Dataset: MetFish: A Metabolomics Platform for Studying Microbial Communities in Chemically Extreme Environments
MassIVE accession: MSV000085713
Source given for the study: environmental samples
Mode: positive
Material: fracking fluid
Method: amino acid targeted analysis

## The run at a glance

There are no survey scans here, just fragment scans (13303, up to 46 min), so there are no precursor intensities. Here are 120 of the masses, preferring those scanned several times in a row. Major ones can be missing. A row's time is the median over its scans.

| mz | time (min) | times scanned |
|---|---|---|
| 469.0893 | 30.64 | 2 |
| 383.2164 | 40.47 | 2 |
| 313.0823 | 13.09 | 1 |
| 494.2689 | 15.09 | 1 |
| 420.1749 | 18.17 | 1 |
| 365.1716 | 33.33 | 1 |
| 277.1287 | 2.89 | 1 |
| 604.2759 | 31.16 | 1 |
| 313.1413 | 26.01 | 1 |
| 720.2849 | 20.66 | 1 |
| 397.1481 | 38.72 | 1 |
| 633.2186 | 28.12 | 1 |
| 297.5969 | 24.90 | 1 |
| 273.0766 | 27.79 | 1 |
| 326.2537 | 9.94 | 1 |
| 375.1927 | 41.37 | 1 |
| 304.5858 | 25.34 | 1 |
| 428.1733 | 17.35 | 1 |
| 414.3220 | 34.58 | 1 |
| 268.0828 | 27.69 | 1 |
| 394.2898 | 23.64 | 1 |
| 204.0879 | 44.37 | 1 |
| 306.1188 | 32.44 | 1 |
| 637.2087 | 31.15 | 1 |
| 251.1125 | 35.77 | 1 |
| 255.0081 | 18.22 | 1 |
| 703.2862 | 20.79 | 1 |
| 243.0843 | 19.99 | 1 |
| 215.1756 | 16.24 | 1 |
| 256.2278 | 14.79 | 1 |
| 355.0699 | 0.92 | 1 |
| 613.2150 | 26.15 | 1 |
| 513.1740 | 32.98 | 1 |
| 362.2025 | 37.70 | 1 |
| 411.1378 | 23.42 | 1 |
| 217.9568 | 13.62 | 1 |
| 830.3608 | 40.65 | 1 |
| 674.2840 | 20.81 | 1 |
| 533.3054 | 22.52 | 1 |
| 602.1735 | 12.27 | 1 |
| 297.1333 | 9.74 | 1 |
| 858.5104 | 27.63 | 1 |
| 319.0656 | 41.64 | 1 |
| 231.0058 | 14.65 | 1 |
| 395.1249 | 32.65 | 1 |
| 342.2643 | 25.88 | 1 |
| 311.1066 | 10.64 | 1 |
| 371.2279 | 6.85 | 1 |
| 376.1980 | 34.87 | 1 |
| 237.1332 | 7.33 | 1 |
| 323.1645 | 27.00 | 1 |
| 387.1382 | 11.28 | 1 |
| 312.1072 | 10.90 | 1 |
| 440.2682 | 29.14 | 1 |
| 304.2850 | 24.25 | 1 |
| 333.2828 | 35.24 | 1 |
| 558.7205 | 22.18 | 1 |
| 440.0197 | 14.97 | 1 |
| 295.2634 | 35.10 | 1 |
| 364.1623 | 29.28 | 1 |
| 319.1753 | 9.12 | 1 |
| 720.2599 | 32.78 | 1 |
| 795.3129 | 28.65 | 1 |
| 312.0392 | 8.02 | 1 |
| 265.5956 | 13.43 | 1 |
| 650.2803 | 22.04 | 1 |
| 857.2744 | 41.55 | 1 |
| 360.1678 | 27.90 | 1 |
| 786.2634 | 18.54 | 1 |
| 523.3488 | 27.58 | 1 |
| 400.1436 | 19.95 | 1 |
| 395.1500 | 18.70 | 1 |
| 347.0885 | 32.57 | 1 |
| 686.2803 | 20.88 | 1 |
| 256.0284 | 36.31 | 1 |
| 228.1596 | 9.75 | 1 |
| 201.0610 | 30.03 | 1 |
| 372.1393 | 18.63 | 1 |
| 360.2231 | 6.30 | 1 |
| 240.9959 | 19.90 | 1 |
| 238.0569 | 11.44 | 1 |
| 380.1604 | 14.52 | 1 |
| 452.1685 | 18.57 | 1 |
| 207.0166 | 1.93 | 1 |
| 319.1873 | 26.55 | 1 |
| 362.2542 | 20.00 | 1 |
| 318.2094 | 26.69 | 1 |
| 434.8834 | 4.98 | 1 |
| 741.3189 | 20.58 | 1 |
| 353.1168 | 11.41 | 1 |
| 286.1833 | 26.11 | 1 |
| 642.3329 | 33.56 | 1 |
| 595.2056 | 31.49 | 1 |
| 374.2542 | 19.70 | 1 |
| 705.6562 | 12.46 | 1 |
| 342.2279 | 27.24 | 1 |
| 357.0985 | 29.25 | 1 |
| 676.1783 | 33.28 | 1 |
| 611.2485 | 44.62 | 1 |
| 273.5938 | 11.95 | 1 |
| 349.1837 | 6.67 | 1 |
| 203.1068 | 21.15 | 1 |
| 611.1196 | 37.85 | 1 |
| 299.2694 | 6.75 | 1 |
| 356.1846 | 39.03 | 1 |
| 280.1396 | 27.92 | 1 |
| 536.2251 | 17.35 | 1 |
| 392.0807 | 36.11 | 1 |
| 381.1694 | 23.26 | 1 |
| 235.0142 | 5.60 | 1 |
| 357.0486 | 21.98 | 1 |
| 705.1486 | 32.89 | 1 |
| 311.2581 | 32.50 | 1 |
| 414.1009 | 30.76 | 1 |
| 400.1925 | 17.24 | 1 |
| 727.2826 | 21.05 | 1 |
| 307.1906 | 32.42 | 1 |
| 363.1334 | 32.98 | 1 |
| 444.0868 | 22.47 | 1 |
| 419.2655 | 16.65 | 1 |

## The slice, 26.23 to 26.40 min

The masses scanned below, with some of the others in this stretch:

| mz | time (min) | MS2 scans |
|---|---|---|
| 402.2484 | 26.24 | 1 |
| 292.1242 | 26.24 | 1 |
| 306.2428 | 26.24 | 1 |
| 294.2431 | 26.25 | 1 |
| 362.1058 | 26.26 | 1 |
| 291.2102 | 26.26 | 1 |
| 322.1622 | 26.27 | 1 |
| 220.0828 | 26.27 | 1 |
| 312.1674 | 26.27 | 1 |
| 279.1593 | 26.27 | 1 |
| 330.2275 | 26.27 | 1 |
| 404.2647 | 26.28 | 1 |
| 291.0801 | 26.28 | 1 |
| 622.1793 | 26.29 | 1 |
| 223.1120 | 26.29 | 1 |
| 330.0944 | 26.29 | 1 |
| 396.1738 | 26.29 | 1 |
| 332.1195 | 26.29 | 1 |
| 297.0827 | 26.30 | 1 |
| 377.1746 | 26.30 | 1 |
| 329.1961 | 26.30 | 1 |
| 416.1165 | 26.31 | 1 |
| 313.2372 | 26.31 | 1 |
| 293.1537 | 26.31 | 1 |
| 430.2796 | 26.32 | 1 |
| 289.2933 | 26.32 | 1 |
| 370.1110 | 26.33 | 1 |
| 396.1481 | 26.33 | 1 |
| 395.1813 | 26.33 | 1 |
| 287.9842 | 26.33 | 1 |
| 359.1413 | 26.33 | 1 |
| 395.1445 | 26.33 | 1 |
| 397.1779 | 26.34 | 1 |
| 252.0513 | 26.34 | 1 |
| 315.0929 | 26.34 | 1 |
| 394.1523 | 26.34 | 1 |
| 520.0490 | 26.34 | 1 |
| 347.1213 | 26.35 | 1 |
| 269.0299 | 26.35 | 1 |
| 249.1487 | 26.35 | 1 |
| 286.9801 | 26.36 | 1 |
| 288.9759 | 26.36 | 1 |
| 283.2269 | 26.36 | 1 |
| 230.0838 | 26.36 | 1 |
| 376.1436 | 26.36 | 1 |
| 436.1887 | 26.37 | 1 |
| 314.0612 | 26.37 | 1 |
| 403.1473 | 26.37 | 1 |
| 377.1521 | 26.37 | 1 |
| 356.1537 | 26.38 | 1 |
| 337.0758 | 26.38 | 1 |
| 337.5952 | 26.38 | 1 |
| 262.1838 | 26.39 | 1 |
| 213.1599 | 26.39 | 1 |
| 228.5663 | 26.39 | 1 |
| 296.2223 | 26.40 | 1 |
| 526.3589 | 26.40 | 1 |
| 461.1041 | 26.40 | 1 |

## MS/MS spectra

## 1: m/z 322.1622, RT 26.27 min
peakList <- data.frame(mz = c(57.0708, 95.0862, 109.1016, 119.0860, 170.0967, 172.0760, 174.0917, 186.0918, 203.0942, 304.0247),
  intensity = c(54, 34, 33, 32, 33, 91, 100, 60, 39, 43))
Low-mass fragments fit 119.0860 C9H11+, 109.1016 C8H13+, 95.0862 C7H11+, 57.0708 C4H9+. Formula: undetermined. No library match.

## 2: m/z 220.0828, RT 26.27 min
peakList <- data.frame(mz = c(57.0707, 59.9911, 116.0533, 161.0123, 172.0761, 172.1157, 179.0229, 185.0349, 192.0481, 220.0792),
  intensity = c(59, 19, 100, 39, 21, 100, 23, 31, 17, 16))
Low-mass fragments fit 57.0707 C4H9+. Formula candidates: C9H18NOS2+ 0.40. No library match.

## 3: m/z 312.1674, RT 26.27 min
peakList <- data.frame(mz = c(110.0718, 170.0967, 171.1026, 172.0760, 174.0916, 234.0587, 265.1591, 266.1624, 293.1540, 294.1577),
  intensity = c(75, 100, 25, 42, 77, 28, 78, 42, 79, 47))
Precursor loses H2O to 294.1577, CH2O2 to 266.1624. Low-mass fragments fit 110.0718 C5H8N3+. Possible markers: 110.0718 (histidine immonium). Formula: undetermined. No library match.

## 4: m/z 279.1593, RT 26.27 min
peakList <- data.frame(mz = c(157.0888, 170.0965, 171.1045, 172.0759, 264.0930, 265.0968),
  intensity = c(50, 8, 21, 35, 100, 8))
Likely formula C16H22O4 ([M+H]+, ion C16H23O4+).

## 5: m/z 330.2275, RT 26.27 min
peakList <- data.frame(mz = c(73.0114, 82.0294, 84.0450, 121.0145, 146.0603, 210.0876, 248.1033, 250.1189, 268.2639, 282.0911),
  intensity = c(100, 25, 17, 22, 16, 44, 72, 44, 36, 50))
Tentative composition C17H32NO5+. Some main peaks are unassigned, so the spectrum may be mixed.

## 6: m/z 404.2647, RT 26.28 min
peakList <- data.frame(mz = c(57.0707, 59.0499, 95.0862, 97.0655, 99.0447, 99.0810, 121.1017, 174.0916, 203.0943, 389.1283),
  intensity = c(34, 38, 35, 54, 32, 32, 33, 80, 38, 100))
Low-mass fragments fit 121.1017 C9H13+, 99.0810 C6H11O+, 99.0447 C5H7O2+, 97.0655 C6H9O+, 95.0862 C7H11+, 59.0499 C3H7O+, 57.0707 C4H9+. Formula: undetermined. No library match.

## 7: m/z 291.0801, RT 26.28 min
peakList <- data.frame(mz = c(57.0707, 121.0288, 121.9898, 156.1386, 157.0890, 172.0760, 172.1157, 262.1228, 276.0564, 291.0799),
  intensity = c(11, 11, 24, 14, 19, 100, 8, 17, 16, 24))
Low-mass fragments fit 57.0707 C4H9+. Formula candidates: C14H15N2O3S+ 0.43. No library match.

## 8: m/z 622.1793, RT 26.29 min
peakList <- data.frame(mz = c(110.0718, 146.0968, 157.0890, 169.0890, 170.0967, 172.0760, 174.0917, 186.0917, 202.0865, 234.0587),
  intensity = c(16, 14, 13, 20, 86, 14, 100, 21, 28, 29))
[M+H]+ of C30H31N5O6S2; a weak lead is CN(C)c1cccc2c(S(=O)(=O)NC(Cc3cn(S(=O)(=O)c4cccc5c(N(C)C)cccc45)cn3)C(=O)O)cccc12 or something close to it. (p = 0.51).
Peak formulas, by exact mass:
110.0718 C5H8N3+
146.0968 C10H12N+
157.0890 C11H11N+•
169.0890 C12H11N+•
172.0760 C11H10NO+
186.0917 C12H12NO+
202.0865 C12H12NO2+
234.0587 C12H12NO2S+
Ranked candidates for C30H31N5O6S2 [M+H]+:
CN(C)c1cccc2c(S(=O)(=O)NC(Cc3cn(S(=O)(=O)c4cccc5c(N(C)C)cccc45)cn3)C(=O)O)cccc12 (35%)
CN(C)c1cccc2c(S(=O)(=O)N(C(Cc3cnc[nH]3)C(=O)O)S(=O)(=O)c3cccc4c(N(C)C)cccc34)cccc12 (6%)
not listed (59%)

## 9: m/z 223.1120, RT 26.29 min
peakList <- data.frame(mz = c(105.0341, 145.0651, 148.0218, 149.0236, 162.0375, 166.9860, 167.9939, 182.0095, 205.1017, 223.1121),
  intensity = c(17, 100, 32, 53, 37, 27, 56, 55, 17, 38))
Tentative composition C16H15O+. Some main peaks are unassigned, so the spectrum may be mixed.

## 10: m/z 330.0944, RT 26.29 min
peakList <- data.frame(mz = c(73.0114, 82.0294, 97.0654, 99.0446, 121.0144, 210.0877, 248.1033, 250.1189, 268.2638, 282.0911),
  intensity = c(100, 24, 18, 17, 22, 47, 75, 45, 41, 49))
Precursor loses CH4S to 282.0911. Low-mass fragments fit 99.0446 C5H7O2+, 97.0654 C6H9O+, 82.0294 C4H4NO+. Formula candidates: C13H20N3O3S2+ 0.33. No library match.

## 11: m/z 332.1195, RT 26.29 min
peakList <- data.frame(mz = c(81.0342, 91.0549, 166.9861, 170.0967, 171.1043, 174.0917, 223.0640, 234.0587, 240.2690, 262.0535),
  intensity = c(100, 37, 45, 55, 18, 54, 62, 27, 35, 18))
Low-mass fragments fit 91.0549 C7H7+, 81.0342 C5H5O+. Possible markers: 91.0549 (benzyl or tropylium). Formula candidates: C14H23ClN3O2S+ 0.10; C13H23N3O3PS+ 0.09. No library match.

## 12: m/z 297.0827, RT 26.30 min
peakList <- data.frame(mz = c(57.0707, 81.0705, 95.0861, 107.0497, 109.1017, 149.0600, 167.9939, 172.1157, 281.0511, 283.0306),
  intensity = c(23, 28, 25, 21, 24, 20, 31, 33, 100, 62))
Low-mass fragments fit 95.0861 C7H11+, 81.0705 C6H9+, 57.0707 C4H9+. Formula: undetermined. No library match.

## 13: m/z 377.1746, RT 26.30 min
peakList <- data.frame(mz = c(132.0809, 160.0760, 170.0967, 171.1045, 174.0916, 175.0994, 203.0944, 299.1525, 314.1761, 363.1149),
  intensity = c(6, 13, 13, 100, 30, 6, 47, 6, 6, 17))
Low-mass fragments fit 132.0809 C9H10N+. Formula candidates: C19H26ClN4O2+ 0.13. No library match.

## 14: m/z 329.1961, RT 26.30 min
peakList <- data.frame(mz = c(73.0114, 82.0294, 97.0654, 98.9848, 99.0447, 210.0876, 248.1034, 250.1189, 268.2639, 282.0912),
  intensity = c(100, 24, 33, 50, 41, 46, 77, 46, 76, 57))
Tentative composition C17H29O6+. This spectrum alone may not be enough to confirm it.

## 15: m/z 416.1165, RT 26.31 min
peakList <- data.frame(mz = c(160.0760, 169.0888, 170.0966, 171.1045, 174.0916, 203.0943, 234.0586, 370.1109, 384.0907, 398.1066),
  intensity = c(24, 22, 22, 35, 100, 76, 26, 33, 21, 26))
Precursor loses H2O to 398.1066, CH4O to 384.0907. Formula candidates: C12H22N3O13+ 0.14. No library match.

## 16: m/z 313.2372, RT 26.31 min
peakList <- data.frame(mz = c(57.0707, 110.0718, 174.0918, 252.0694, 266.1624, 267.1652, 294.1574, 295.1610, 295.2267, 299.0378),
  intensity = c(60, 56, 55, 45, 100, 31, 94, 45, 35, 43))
Tentative composition C18H33O4+.

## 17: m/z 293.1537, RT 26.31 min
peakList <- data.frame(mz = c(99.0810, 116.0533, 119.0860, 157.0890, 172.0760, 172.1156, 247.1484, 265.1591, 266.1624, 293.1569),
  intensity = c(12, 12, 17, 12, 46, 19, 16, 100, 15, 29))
Precursor loses CO to 265.1591, CH2O2 to 247.1484. Low-mass fragments fit 119.0860 C9H11+, 99.0810 C6H11O+. Formula candidates: C12H25N2O4S+ 0.27. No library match.

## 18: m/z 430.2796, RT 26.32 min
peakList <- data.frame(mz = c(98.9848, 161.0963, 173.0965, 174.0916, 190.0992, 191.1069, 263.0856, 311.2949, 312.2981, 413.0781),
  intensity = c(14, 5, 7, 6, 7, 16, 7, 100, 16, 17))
Formula candidates: C22H40NO7+ 0.23. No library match.

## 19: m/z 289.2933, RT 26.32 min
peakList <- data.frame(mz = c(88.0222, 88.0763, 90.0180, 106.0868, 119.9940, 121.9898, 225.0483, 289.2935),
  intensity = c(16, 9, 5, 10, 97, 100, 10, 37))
Low-mass fragments fit 88.0763 C4H10NO+. Formula: undetermined. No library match.

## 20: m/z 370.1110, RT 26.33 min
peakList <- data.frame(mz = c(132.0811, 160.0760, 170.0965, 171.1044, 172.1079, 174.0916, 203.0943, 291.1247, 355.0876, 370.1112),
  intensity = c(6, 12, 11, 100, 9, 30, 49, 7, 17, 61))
[M+H]+ of C20H19NO4S; a weak lead is (4-acetylphenyl) 5-(dimethylamino)naphthalene-1-sulfonate, CC(=O)c1ccc(OS(=O)(=O)c2cccc3c(N(C)C)cccc23)cc1 or something close to it. (p = 0.52). Class: Naphthalenes.
Peak formulas, by exact mass:
132.0811 C9H10N+
160.0760 C10H10NO+
203.0943 C12H13NO2+•
355.0876 C19H17NO4S+•
370.1112 C20H20NO4S+ (precursor)
Ranked candidates for C20H19NO4S [M+H]+:
(4-acetylphenyl) 5-(dimethylamino)naphthalene-1-sulfonate, CC(=O)c1ccc(OS(=O)(=O)c2cccc3c(N(C)C)cccc23)cc1 (39%)
CC(=O)c1cccc(OS(=O)(=O)c2cccc3c(N(C)C)cccc23)c1 (in silico) (3%)
not listed (58%)

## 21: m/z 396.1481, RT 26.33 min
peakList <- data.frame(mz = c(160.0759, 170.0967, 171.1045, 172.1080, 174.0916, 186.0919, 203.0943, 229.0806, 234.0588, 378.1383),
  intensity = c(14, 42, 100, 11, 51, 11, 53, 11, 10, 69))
Precursor loses H2O to 378.1383. Formula candidates: C19H26NO6S+ 0.51; C13H27NNaO11+ 0.49. Top candidate: [M+H]+ of C19H25NO6S. If C19H26NO6S+: assigned product ions: 378.1383 C19H24NO5S+, 234.0588 C12H12NO2S+, 186.0919 C12H12NO+, 160.0759 C10H10NO+. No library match.

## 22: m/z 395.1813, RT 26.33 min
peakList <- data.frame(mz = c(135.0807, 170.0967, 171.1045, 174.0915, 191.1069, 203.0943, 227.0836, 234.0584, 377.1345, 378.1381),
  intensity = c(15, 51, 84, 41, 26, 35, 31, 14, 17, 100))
Formula: undetermined. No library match.

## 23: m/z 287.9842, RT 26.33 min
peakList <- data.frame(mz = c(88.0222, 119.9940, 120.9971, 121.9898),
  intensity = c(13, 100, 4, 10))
Formula candidates: C6H10NO8S2+ 0.09. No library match.

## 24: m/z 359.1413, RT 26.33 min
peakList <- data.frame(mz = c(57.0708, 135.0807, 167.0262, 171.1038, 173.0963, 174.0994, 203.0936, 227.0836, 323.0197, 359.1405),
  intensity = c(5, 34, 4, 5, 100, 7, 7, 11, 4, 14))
Likely formula C21H23ClO3 ([M+H]+, ion C21H24ClO3+). (p = 0.90).
Peak formulas, by exact mass:
57.0708 C4H9+
135.0807 C9H11O+
167.0262 C9H8ClO+ (C12H16O2 lost)
173.0963 C12H13O+ (C9H11ClO2 lost)
227.0836 C12H16ClO2+ (C9H8O lost)
359.1405 C21H24ClO3+ (precursor)
Ranked candidates:
CC(C)(c1ccc(OCC(O)CO)cc1)c1ccc(OCC(O)CCl)cc1 as [M+H-2H2O]+ (24%)
C#CCOc1ccc(C(C)(C)c2ccc(OCC(O)CCl)cc2)cc1 as [M+H]+ (15%)
not listed (61%)

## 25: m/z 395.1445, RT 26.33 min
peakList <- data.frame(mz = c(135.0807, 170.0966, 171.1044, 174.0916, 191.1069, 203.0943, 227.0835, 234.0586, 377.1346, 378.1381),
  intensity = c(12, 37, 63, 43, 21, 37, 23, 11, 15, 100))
Precursor loses H2O to 377.1346. Formula: undetermined. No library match.

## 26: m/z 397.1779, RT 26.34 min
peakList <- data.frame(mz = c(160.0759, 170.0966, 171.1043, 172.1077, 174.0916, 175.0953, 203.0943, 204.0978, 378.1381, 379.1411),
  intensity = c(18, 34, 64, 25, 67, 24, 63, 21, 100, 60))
Formula: undetermined. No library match.

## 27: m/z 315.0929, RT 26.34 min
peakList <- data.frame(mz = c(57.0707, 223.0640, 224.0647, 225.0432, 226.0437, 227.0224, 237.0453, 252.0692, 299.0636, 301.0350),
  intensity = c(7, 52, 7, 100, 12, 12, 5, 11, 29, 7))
Likely siloxane background ion. (p = 0.95)

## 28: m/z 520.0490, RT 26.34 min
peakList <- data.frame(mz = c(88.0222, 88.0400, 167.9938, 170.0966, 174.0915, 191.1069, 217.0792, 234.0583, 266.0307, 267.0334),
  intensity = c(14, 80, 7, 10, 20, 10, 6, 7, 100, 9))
Low-mass fragments fit 88.0400 C3H6NO2+. Formula: undetermined. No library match.

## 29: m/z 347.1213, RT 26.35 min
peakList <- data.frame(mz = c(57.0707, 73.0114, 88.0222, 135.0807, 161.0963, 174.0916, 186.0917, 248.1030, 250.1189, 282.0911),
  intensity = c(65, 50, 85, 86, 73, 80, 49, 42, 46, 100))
Low-mass fragments fit 57.0707 C4H9+. Formula: undetermined. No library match.

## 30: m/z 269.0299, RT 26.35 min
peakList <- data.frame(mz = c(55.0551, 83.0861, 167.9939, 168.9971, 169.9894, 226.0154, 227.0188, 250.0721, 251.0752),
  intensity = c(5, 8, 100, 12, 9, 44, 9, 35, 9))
Low-mass fragments fit 55.0551 C4H7+. Formula: undetermined. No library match.

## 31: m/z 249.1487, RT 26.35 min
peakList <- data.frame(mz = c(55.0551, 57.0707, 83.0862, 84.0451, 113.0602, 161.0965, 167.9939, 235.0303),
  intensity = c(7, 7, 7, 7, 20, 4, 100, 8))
Tentative composition C15H21O3+. Some main peaks are unassigned, so the spectrum may be mixed.

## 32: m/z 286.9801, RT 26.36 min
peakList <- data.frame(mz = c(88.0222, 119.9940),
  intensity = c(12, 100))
Formula candidates: C9H7N2O5S2+ 0.10. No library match.

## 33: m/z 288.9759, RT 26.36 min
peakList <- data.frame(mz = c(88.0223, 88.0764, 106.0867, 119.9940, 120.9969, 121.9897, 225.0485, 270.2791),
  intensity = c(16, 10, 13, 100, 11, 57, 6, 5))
Low-mass fragments fit 88.0764 C4H10NO+. Formula: undetermined. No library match.

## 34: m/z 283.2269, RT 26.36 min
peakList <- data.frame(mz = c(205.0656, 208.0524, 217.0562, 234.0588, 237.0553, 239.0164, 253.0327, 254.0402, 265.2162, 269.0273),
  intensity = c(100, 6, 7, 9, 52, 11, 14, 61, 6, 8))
Tentative composition C17H31O3+. Some main peaks are unassigned, so the spectrum may be mixed.

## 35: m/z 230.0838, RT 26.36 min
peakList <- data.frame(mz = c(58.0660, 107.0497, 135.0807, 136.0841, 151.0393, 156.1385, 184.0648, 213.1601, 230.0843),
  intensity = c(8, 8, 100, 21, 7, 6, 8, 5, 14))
Low-mass fragments fit 107.0497 C7H7O+, 58.0660 C3H8N+. Formula: undetermined. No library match.

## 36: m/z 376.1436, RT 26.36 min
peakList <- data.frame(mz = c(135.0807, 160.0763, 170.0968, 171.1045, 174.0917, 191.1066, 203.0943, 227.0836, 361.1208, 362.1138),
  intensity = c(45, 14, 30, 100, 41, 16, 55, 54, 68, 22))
Formula: undetermined. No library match.

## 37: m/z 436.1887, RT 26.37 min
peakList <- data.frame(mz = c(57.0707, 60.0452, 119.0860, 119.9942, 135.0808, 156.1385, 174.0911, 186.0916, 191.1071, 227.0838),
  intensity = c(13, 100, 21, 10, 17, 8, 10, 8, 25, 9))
Low-mass fragments fit 119.0860 C9H11+, 60.0452 C2H6NO+, 57.0707 C4H9+. Formula candidates: C19H31N3NaO5S+ 0.12. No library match.

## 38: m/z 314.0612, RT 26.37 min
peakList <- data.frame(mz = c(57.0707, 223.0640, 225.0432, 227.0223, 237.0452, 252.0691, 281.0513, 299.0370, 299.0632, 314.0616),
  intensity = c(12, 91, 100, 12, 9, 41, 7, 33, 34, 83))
Low-mass fragments fit 57.0707 C4H9+. Formula: undetermined. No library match.

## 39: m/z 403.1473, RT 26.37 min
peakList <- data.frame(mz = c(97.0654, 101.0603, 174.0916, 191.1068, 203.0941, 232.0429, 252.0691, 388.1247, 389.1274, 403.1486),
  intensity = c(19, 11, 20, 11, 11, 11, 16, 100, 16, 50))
Low-mass fragments fit 101.0603 C5H9O2+, 97.0654 C6H9O+. Formula candidates: C16H27N4O4S2+ 0.13. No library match.

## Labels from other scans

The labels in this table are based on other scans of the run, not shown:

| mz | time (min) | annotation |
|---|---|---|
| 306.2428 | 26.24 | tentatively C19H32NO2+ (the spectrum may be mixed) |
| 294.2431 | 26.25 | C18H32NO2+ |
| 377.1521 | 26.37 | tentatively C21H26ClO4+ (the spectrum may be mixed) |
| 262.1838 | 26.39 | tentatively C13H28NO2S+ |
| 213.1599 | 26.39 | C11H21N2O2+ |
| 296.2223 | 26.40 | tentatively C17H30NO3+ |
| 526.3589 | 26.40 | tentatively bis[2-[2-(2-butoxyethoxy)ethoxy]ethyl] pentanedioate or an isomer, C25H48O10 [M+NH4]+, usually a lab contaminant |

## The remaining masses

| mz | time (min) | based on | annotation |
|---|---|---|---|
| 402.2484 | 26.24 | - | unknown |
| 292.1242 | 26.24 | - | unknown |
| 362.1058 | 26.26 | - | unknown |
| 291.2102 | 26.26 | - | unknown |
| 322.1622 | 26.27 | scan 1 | unknown |
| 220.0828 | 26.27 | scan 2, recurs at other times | unknown (perhaps background, or a peak's tail) |
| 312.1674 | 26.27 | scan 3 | unknown |
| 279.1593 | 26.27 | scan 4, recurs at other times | probably C16H22O4 [M+H]+ (perhaps background, or a peak's tail) |
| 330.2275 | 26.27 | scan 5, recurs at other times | tentatively C17H32NO5+ (the spectrum may be mixed) (perhaps background, or a peak's tail) |
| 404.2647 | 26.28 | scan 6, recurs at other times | unknown (perhaps background, or a peak's tail) |
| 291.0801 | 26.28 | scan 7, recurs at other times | unknown (perhaps background, or a peak's tail) |
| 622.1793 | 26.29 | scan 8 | tentatively CN(C)c1cccc2c(S(=O)(=O)NC(Cc3cn(S(=O)(=O)c4cccc5c(N(C)C)cccc45)cn3)C(=O)O)cccc12 or an isomer, C30H31N5O6S2 [M+H]+ |
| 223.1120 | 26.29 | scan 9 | tentatively C16H15O+ (the spectrum may be mixed) |
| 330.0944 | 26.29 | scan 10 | unknown |
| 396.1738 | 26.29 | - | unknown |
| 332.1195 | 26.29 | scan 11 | unknown |
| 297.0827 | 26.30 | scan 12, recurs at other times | unknown (perhaps background, or a peak's tail) |
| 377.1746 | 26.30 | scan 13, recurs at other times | unknown (perhaps background, or a peak's tail) |
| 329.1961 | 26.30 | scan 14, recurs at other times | tentatively C17H29O6+ (perhaps background, or a peak's tail) |
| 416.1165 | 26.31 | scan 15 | unknown |
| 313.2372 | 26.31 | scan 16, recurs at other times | tentatively C18H33O4+ (perhaps background, or a peak's tail) |
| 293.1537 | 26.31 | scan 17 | unknown |
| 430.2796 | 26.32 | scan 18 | unknown |
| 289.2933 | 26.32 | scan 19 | unknown |
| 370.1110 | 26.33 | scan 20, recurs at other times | tentatively (4-acetylphenyl) 5-(dimethylamino)naphthalene-1-sulfonate or an isomer, C20H19NO4S [M+H]+ (perhaps background, or a peak's tail) |
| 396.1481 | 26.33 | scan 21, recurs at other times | unknown (perhaps background, or a peak's tail) |
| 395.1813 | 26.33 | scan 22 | unknown |
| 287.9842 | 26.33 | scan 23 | unknown |
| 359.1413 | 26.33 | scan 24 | probably C21H23ClO3 [M+H]+ |
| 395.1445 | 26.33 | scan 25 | unknown |
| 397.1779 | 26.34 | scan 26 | unknown |
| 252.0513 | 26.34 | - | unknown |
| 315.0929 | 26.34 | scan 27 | probably a siloxane background ion |
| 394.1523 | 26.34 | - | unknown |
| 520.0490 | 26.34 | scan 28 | unknown |
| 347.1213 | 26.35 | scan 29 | unknown |
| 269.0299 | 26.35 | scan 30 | unknown |
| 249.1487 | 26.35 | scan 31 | tentatively C15H21O3+ (the spectrum may be mixed) |
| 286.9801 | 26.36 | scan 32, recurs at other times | unknown (perhaps background, or a peak's tail) |
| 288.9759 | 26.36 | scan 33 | unknown |
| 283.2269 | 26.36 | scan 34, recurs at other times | tentatively C17H31O3+ (the spectrum may be mixed) (perhaps background, or a peak's tail) |
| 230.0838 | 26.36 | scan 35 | unknown |
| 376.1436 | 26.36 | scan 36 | unknown |
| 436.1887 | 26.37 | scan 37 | unknown |
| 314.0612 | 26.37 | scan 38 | unknown |
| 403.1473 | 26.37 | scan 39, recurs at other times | unknown (perhaps background, or a peak's tail) |
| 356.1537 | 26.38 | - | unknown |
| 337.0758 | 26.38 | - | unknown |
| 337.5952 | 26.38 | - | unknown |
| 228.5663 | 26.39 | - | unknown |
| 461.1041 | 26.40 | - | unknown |